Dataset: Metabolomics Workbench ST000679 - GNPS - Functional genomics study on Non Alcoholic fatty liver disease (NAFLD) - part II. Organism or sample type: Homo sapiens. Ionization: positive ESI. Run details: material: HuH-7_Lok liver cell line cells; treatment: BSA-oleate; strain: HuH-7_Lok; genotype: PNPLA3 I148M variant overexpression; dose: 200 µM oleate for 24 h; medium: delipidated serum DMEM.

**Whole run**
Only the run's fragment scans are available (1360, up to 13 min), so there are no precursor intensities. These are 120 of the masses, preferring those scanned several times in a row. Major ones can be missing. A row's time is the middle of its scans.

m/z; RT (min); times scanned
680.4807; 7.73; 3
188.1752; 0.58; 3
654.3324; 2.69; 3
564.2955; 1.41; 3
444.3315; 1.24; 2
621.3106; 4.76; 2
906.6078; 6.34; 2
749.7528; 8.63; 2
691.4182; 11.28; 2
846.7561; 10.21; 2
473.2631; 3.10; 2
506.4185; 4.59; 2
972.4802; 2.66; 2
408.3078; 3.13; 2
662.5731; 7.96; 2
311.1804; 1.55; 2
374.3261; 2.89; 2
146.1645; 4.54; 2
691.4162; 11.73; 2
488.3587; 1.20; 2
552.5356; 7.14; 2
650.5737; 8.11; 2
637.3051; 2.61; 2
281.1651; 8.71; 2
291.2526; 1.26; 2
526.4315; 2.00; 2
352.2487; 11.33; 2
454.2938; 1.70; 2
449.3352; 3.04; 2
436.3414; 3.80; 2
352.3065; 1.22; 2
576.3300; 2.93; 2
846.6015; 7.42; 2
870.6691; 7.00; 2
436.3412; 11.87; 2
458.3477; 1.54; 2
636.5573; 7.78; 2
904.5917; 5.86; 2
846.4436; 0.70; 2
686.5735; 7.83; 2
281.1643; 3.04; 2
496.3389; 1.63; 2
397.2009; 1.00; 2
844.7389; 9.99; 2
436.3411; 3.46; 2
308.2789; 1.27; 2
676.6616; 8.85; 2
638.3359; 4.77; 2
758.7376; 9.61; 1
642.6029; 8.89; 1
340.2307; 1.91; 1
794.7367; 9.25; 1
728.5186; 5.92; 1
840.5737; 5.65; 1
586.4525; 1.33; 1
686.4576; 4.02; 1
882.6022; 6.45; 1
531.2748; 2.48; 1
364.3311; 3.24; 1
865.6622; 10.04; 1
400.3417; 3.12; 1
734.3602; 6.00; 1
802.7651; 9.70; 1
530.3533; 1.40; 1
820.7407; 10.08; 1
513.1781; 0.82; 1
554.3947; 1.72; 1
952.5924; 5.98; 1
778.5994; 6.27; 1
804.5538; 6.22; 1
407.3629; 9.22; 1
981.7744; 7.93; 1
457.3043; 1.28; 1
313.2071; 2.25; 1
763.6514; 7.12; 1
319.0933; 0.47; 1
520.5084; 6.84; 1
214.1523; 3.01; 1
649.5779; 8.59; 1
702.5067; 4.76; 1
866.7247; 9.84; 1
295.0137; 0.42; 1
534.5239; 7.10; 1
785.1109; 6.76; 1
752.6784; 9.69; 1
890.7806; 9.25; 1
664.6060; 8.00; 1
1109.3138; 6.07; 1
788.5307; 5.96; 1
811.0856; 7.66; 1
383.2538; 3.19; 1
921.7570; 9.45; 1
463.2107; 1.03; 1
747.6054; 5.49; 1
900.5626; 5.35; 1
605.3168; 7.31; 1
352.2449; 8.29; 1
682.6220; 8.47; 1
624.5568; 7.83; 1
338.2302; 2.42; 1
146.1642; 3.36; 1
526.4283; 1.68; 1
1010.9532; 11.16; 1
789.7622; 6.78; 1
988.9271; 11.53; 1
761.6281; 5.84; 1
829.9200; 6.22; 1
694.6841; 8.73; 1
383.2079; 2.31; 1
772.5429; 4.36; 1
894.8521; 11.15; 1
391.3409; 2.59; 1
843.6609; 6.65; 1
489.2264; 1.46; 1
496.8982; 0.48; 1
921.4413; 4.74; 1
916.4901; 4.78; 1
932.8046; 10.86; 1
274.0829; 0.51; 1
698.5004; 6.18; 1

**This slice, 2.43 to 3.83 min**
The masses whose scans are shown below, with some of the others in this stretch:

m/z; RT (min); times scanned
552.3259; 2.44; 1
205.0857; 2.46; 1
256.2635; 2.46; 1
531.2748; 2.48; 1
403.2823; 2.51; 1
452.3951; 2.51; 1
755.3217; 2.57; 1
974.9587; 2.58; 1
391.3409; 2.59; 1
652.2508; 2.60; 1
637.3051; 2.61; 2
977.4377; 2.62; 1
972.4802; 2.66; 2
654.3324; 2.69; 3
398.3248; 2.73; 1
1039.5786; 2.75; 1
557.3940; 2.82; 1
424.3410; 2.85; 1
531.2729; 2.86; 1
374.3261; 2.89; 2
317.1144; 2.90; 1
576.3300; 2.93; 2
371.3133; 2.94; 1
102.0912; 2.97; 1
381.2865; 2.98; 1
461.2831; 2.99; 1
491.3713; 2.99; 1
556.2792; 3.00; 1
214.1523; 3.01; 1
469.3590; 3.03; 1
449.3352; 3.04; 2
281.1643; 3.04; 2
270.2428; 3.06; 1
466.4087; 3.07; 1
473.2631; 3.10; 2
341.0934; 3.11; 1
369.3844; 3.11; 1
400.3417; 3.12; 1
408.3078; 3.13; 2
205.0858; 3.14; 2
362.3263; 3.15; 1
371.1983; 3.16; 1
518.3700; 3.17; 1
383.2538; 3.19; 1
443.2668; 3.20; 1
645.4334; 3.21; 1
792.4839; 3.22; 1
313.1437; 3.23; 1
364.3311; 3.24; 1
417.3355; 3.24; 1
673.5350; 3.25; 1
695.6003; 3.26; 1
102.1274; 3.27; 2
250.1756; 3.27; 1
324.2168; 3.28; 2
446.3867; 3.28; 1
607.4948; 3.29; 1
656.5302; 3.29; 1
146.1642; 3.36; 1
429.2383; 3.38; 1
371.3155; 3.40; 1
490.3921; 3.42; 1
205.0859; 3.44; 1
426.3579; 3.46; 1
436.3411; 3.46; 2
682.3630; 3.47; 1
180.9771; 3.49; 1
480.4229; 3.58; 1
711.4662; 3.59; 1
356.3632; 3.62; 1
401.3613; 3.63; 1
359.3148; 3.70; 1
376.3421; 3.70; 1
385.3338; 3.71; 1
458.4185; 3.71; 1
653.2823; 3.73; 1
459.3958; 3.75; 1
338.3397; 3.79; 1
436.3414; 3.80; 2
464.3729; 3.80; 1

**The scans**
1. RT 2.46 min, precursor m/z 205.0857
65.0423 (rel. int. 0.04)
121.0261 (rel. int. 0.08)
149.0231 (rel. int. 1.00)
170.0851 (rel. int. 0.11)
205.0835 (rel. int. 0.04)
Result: Ion formula probably C12H13O3+. The call may need more than this one scan. Estimated probability 0.64.
Peaks: m/z 149.0231 C8H5O3+ (loss of C4H8); m/z 205.0835 C12H13O3+ precursor
Chance of each structure for C12H14O4 [M+H-H2O]+: Monobutyl phthalate, CCCCOC(=O)c1ccccc1C(=O)O: 44%; not listed: 56%

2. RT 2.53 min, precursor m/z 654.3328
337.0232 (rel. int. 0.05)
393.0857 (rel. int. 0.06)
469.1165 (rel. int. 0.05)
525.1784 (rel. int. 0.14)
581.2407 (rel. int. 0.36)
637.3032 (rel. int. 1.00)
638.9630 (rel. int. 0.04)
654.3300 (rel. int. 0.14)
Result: [M+NH4]+ of C33H50O8P2; best candidate, uncertain: CC(C)(C)c1ccc(OP2(=O)OCC3(CO2)COP(=O)(Oc2ccc(C(C)(C)C)cc2C(C)(C)C)OC3)c(C(C)(C)C)c1. Estimated probability 0.63.
Peaks: m/z 337.0232 C11H15O8P2+; m/z 393.0857 C15H23O8P2+; m/z 469.1165 C21H27O8P2+ (loss of C12H27N); m/z 525.1784 C25H35O8P2+ (loss of C8H19N); m/z 581.2407 C29H43O8P2+ (loss of C4H11N); m/z 637.3032 C33H51O8P2+ (loss of NH3); m/z 654.3300 C33H54NO8P2+ precursor
Chance of each structure for C33H50O8P2 [M+NH4]+: CC(C)(C)c1ccc(OP2(=O)OCC3(CO2)COP(=O)(Oc2ccc(C(C)(C)C)cc2C(C)(C)C)OC3)c(C(C)(C)C)c1: 63%; not listed: 37%

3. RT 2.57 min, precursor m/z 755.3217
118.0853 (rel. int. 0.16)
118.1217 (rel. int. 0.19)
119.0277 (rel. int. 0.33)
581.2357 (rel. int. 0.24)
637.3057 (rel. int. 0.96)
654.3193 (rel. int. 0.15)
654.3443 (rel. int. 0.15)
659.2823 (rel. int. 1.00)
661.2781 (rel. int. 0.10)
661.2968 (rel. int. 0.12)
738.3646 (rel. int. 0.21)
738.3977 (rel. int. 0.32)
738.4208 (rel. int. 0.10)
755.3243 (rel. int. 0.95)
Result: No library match. Formula: undetermined. Low-mass fragments fit 118.1217 C6H16NO+, 118.0853 C5H12NO2+.

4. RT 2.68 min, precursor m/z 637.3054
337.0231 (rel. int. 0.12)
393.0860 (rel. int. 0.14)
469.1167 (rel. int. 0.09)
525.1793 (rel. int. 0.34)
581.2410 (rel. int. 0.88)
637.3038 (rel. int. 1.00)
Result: Ion formula probably C33H51O8P2+. This ion alone may not settle the call. Estimated probability 0.76.
Peaks: m/z 337.0231 C11H15O8P2+; m/z 393.0860 C15H23O8P2+; m/z 469.1167 C21H27O8P2+ (loss of C12H24); m/z 525.1793 C25H35O8P2+ (loss of C8H16); m/z 581.2410 C29H43O8P2+ (loss of C4H8); m/z 637.3038 C33H51O8P2+ precursor

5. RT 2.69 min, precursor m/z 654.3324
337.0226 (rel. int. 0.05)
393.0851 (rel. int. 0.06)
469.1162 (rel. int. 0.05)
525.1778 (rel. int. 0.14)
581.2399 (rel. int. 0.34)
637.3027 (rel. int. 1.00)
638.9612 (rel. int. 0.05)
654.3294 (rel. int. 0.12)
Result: [M+NH4]+ of C33H50O8P2; best candidate, uncertain: CC(C)(C)c1ccc(OP2(=O)OCC3(CO2)COP(=O)(Oc2ccc(C(C)(C)C)cc2C(C)(C)C)OC3)c(C(C)(C)C)c1. Estimated probability 0.63.
Peaks: m/z 337.0226 C11H15O8P2+; m/z 393.0851 C15H23O8P2+; m/z 469.1162 C21H27O8P2+ (loss of C12H27N); m/z 525.1778 C25H35O8P2+ (loss of C8H19N); m/z 581.2399 C29H43O8P2+ (loss of C4H11N); m/z 637.3027 C33H51O8P2+ (loss of NH3); m/z 654.3294 C33H54NO8P2+ precursor
Chance of each structure for C33H50O8P2 [M+NH4]+: CC(C)(C)c1ccc(OP2(=O)OCC3(CO2)COP(=O)(Oc2ccc(C(C)(C)C)cc2C(C)(C)C)OC3)c(C(C)(C)C)c1: 63%; not listed: 37%

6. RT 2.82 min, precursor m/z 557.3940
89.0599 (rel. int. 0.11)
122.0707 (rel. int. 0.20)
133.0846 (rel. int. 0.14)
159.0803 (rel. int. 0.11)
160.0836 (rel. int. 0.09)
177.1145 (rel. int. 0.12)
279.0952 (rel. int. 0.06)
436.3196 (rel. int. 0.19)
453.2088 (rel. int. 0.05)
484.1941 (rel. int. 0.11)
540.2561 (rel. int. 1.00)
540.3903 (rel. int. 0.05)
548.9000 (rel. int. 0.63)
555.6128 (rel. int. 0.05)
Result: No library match. Formula: undetermined. Low-mass fragments fit 122.0707 C6H8N3+, 89.0599 C4H9O2+.

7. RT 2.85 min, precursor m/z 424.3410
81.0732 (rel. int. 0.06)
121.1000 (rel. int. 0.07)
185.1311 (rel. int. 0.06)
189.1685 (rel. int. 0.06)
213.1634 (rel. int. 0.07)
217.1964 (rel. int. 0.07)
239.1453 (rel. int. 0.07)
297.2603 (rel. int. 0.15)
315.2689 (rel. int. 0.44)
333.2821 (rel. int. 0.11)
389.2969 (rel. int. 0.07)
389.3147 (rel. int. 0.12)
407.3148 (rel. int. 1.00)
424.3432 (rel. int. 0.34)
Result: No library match. Tentative formulas, best first: C25H46NO4+, score 0.90. Under C25H46NO4+: fragments: 407.3148 C25H43O4+, 315.2689 C22H35O+, 213.1634 C16H21+. Mass differences fit NH3 to 407.3148.

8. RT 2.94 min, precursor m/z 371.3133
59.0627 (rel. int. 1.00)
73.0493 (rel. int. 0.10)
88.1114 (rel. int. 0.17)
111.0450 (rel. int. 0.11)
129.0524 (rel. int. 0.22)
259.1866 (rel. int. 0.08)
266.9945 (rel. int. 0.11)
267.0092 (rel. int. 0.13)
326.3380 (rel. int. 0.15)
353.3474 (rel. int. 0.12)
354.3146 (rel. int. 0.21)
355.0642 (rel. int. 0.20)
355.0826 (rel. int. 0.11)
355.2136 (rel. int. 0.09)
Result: Ion formula probably C22H43O4+. This scan alone may not settle the call.

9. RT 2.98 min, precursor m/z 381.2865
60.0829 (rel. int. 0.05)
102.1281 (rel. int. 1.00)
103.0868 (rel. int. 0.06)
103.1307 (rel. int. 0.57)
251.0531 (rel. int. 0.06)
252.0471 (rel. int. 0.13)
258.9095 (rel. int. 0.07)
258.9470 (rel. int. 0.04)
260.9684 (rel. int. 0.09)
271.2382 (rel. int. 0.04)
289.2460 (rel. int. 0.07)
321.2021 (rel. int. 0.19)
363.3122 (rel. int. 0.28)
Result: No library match. Formula: undetermined. Low-mass fragments fit 103.0868 C4H11N2O+, 102.1281 C6H16N+.

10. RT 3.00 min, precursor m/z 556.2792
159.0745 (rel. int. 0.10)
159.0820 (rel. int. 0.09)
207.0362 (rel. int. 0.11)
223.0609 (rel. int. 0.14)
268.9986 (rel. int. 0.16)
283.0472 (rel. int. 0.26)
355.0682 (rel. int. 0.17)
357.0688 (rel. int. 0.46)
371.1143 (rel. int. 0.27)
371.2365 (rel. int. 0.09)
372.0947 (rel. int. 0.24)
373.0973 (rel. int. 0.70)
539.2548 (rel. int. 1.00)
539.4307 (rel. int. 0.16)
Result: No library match. Tentative formulas, best first: C30H39FN3O6+, score 0.15.

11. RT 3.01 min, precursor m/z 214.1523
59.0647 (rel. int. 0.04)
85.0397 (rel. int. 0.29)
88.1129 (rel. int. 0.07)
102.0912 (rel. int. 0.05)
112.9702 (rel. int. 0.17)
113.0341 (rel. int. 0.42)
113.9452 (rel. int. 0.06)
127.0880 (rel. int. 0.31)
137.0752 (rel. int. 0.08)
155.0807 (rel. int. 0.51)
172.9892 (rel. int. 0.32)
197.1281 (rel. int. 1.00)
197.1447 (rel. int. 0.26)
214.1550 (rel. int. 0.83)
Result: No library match. Formula: undetermined. Low-mass fragments fit 88.1129 C5H14N+.

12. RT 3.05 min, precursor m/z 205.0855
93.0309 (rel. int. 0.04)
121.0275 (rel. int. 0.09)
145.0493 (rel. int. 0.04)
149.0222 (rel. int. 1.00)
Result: [M+H-H2O]+ of C12H14O4; a weak lead is Monobutyl phthalate, CCCCOC(=O)c1ccccc1C(=O)O or something close to it. Estimated probability 0.60. Likely class: Benzene and substituted derivatives. This scan alone may not settle the call.
Peaks: m/z 121.0275 C7H5O2+ (loss of C5H8O); m/z 149.0222 C8H5O3+ (loss of C4H8)
Chance of each structure for C12H14O4 [M+H-H2O]+: Monobutyl phthalate, CCCCOC(=O)c1ccccc1C(=O)O: 46%; not listed: 54%

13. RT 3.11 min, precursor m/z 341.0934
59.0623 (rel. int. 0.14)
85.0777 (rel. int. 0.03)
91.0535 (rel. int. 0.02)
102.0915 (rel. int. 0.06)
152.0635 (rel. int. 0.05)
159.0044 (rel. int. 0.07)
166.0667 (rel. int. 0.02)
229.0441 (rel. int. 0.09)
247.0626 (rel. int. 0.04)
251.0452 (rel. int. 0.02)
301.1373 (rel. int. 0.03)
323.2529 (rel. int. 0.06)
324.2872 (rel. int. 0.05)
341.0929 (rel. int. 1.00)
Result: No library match. Formula: undetermined. Low-mass fragments fit 102.0915 C5H12NO+, 91.0535 C7H7+. Possible markers: 91.0535 (benzyl or tropylium).

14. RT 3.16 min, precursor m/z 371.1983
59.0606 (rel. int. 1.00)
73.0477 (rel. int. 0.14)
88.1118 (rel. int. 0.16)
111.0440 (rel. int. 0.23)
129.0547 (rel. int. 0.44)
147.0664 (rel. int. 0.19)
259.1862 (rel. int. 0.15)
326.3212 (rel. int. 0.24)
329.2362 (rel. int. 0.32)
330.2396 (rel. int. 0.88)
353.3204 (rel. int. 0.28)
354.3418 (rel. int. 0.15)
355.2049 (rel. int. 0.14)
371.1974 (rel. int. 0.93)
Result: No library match. Formula: undetermined. Low-mass fragments fit 129.0547 C6H9O3+, 88.1118 C5H14N+, 59.0606 C2H7N2+.

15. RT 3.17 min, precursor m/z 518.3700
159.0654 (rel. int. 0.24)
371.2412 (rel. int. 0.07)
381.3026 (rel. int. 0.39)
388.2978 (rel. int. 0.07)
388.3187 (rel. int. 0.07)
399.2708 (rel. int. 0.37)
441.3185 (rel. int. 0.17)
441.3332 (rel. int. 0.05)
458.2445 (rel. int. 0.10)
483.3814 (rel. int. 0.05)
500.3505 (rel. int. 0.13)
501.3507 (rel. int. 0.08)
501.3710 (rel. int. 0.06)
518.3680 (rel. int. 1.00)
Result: The ion is C27H52NO8+. This scan alone may not settle the call. Estimated probability 0.91.
Peaks: m/z 159.0654 C7H11O4+; m/z 371.2412 C20H35O6+ (loss of C7H17NO2); m/z 381.3026 C26H39NO+•; m/z 388.2978 C25H40O3+•; m/z 441.3185 C25H45O6+ (loss of C2H7NO2); m/z 518.3680 C27H52NO8+ precursor

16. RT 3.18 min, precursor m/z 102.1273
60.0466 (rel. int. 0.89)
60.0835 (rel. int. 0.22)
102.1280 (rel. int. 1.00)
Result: Ion formula probably C6H16N+.

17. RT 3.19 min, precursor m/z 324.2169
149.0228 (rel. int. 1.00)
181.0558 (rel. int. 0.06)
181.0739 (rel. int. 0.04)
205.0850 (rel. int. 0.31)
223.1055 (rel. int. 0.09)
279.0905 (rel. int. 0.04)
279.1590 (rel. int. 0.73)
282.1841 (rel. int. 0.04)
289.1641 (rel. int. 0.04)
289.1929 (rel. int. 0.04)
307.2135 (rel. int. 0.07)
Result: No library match. Tentative formulas, best first: C18H30NO4+, score 0.57. Under C18H30NO4+: peaks explained: 279.1590 C16H23O4+, 149.0228 C8H5O3+. Mass differences fit C2H7N to 279.1590.

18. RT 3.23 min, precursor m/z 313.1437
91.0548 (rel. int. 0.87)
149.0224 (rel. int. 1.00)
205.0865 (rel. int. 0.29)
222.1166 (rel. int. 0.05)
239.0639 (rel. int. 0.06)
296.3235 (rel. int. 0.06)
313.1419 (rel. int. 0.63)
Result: [M+H]+ of C19H20O4; probably Benzyl butyl phthalate, CCCCOC(=O)c1ccccc1C(=O)OCc1ccccc1 or a near isomer. Estimated probability 0.81. Likely class: Benzene and substituted derivatives.
Peaks: m/z 91.0548 C7H7+; m/z 149.0224 C8H5O3+ (loss of C11H16O); m/z 205.0865 C12H13O3+ (loss of C7H8O); m/z 313.1419 C19H21O4+ precursor
Chance of each structure for C19H20O4 [M+H]+: Benzyl butyl phthalate, CCCCOC(=O)c1ccccc1C(=O)OCc1ccccc1: 45%; not listed: 55%

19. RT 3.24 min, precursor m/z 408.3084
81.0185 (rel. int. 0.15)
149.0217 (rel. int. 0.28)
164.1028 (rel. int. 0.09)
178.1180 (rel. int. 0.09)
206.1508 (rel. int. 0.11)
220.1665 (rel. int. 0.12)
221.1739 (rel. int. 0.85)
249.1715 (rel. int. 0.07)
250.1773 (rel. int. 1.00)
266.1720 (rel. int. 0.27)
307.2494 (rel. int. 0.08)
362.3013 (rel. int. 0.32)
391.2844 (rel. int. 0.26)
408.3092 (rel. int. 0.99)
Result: Ion formula probably C24H42NO4+. This scan alone may not settle the call.

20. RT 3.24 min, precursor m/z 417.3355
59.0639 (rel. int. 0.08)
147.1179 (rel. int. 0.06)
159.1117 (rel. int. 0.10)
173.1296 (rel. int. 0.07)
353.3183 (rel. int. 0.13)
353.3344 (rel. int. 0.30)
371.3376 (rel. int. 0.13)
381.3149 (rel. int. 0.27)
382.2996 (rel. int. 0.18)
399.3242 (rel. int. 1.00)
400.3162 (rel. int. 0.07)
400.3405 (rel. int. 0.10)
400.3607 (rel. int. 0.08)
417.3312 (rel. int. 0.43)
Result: C27H45O3+; most likely C27H44O3 as [M+H]+. No structure assigned. Estimated probability 0.77.
Peaks: m/z 353.3183 C26H41+ (loss of CH2O2 + H2O); m/z 381.3149 C27H41O+ (loss of 2 H2O); m/z 399.3242 C27H43O2+ (loss of H2O); m/z 417.3312 C27H45O3+ precursor

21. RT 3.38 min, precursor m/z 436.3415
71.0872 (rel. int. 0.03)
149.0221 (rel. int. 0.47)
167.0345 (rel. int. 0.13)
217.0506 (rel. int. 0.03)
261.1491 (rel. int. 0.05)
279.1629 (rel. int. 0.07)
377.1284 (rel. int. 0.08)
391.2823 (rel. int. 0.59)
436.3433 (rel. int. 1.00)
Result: Ion formula probably C26H46NO4+. The call may need more than this one scan. Estimated probability 0.63.
Peaks: m/z 167.0345 C8H7O4+; m/z 391.2823 C24H39O4+ (loss of C2H7N); m/z 436.3433 C26H46NO4+ precursor

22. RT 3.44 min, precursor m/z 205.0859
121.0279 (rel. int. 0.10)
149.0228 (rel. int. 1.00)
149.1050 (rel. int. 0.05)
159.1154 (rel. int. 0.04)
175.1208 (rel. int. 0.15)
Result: [M+H-H2O]+ of C12H14O4; probably Monobutyl phthalate, CCCCOC(=O)c1ccccc1C(=O)O or a near isomer. Estimated probability 0.84. Likely class: Benzene and substituted derivatives.
Peaks: m/z 121.0279 C7H5O2+ (loss of C5H8O); m/z 149.0228 C8H5O3+ (loss of C4H8)
Chance of each structure for C12H14O4 [M+H-H2O]+: Monobutyl phthalate, CCCCOC(=O)c1ccccc1C(=O)O: 40%; not listed: 60%

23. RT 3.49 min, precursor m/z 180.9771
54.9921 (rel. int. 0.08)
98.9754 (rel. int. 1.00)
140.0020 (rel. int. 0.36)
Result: Likely inorganic or metal-containing ion. Estimated probability 0.80.

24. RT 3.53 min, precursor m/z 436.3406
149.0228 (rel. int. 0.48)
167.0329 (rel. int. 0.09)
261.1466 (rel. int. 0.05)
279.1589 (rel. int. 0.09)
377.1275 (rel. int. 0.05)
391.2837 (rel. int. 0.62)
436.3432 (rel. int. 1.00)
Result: C26H46NO4+; most likely C26H42O4 as [M+NH4]+. No structure assigned. Estimated probability 0.94. Likely class: Benzene and substituted derivatives.
Peaks: m/z 149.0228 C8H5O3+; m/z 167.0329 C8H7O4+; m/z 279.1589 C16H23O4+ (loss of C10H23N); m/z 391.2837 C24H39O4+ (loss of C2H7N); m/z 436.3432 C26H46NO4+ precursor

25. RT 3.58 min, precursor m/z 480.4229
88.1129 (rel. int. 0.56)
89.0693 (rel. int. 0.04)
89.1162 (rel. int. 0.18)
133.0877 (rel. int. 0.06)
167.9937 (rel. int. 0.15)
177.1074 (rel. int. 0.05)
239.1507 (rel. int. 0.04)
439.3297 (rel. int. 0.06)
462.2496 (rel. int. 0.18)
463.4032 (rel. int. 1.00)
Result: Ion formula probably C26H58NO6+.

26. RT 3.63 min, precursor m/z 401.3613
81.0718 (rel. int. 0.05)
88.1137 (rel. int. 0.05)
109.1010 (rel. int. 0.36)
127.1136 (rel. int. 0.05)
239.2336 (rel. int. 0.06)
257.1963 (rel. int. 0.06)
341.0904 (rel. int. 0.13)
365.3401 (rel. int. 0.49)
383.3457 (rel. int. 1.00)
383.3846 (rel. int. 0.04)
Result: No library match. Formula: undetermined. Mass differences fit 2 H2O to 365.3401. Low-mass fragments fit 109.1010 C8H13+.

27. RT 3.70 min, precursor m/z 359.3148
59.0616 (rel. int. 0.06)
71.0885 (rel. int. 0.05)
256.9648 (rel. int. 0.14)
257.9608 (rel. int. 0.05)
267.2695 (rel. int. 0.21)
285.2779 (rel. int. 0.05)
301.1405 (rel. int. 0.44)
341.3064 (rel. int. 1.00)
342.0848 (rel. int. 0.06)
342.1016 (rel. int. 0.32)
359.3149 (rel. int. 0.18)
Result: Probably MG 18:0, C21H42O4, as [M+H]+. This scan alone may not settle the call. Estimated probability 0.70.
Peaks: m/z 267.2695 C18H35O+ (loss of C3H8O3); m/z 285.2779 C18H37O2+ (loss of C3H6O2); m/z 341.3064 C21H41O3+ (loss of H2O); m/z 359.3149 C21H43O4+ precursor

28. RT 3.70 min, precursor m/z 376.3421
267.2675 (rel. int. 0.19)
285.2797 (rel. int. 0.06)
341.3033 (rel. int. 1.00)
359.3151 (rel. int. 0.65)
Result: Elutes with scan 27, and together they fit one molecule, C21H42O4, as [M+H]+ there and [M+NH4]+ here. That would make the ion C21H46NO4+.
Peaks: m/z 267.2675 C18H35O+; m/z 285.2797 C18H37O2+ (loss of C3H9NO2); m/z 341.3033 C21H41O3+ (loss of H2O + NH3); m/z 359.3151 C21H43O4+ (loss of NH3)

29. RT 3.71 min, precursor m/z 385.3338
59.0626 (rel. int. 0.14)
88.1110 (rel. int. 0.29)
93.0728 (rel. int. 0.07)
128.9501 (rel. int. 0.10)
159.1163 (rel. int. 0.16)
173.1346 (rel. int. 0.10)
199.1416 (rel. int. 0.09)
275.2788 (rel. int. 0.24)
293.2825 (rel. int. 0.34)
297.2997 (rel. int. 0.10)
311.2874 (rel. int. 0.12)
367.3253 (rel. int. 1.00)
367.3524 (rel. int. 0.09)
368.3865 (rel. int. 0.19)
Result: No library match. Formula: undetermined. Low-mass fragments fit 159.1163 C12H15+, 88.1110 C5H14N+.

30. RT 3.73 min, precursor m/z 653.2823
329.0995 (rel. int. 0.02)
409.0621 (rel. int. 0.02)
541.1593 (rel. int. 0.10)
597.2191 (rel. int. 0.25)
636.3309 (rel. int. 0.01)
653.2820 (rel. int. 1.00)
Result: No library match. Tentative formulas, best first: C29H49O14S+, score 0.28. Mass differences fit C4H8 to 597.2191.

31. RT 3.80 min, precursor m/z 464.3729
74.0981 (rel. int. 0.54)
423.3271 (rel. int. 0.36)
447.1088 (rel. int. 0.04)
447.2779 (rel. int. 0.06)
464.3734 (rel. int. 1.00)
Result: Ion formula probably C28H50NO4+. This scan alone may not settle the call.

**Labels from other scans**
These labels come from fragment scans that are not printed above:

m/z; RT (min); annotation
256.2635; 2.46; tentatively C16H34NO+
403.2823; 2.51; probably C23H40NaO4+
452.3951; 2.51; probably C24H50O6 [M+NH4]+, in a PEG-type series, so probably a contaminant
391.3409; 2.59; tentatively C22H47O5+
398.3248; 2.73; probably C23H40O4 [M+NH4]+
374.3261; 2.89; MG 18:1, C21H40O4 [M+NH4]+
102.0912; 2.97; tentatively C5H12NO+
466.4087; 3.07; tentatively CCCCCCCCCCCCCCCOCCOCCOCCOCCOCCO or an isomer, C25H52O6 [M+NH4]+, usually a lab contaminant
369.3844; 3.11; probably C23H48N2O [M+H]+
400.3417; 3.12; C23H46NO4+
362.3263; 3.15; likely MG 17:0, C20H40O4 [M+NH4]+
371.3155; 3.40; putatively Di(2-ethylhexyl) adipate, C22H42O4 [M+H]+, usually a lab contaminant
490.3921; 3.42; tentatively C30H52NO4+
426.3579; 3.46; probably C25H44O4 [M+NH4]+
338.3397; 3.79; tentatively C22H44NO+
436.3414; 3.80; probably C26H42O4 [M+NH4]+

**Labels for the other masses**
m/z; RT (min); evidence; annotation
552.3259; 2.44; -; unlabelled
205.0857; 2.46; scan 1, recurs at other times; tentatively C12H13O3+ (perhaps background, or a peak's tail)
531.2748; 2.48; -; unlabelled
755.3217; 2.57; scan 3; unlabelled
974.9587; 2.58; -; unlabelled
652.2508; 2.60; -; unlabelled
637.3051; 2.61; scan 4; tentatively C33H51O8P2+
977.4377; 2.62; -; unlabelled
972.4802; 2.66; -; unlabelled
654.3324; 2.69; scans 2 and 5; tentatively CC(C)(C)c1ccc(OP2(=O)OCC3(CO2)COP(=O)(Oc2ccc(C(C)(C)C)cc2C(C)(C)C)OC3)c(C(C)(C)C)c1, C33H50O8P2 [M+NH4]+, usually a lab contaminant
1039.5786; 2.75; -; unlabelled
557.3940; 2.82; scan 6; unlabelled
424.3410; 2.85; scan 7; unlabelled
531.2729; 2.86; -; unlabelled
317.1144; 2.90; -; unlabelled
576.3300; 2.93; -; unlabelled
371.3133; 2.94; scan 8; tentatively C22H43O4+
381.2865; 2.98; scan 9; unlabelled
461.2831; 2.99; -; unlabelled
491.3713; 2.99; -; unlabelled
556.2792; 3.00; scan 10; unlabelled
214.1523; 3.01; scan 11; unlabelled
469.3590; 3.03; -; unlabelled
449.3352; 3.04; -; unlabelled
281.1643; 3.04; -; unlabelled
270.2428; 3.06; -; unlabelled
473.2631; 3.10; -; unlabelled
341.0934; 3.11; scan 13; unlabelled
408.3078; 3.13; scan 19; tentatively C24H42NO4+
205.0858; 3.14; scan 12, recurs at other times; tentatively Monobutyl phthalate or an isomer, C12H14O4 [M+H-H2O]+, usually a lab contaminant (perhaps background, or a peak's tail)
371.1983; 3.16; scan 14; unlabelled
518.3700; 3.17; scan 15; probably C27H52NO8+
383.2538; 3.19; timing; probably [M+K]+ of the molecule that gives 362.3263 (likely MG 17:0)
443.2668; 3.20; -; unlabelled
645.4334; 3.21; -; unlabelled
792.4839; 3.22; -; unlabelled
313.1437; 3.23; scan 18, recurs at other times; likely Benzyl butyl phthalate or an isomer, C19H20O4 [M+H]+, usually a lab contaminant (perhaps background, or a peak's tail)
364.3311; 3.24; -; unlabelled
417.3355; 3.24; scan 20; probably C27H44O3 [M+H]+
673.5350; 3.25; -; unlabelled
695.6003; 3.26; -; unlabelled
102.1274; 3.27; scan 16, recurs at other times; tentatively C6H16N+ (perhaps background, or a peak's tail)
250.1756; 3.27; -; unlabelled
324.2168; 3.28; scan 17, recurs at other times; unlabelled (perhaps background, or a peak's tail)
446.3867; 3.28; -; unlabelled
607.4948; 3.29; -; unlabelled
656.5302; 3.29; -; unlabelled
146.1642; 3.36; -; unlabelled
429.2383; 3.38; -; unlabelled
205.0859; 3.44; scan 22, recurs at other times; likely Monobutyl phthalate or an isomer, C12H14O4 [M+H-H2O]+, usually a lab contaminant (perhaps background, or a peak's tail)
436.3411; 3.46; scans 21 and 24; probably C26H42O4 [M+NH4]+
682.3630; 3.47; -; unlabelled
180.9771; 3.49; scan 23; probably an inorganic or metal-containing ion
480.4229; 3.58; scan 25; tentatively C26H58NO6+
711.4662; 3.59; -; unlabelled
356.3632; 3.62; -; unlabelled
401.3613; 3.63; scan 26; unlabelled
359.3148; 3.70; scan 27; likely MG 18:0, C21H42O4 [M+H]+
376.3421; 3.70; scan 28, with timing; probably [M+NH4]+ of the molecule that gives 359.3148 (likely MG 18:0)
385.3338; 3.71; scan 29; unlabelled
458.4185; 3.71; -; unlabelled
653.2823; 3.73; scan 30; unlabelled
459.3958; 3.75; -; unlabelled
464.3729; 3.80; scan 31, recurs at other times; tentatively C28H50NO4+ (perhaps background, or a peak's tail)

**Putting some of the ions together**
- At 3.15 min, 2 masses probably come from one molecule, likely MG 17:0 (C20H40O4): 362.3263 [M+NH4]+ and 383.2538 [M+K]+.
- At 3.70 min, 2 masses probably come from one molecule, likely MG 18:0 (C21H42O4): 359.3148 [M+H]+ and 376.3421 [M+NH4]+.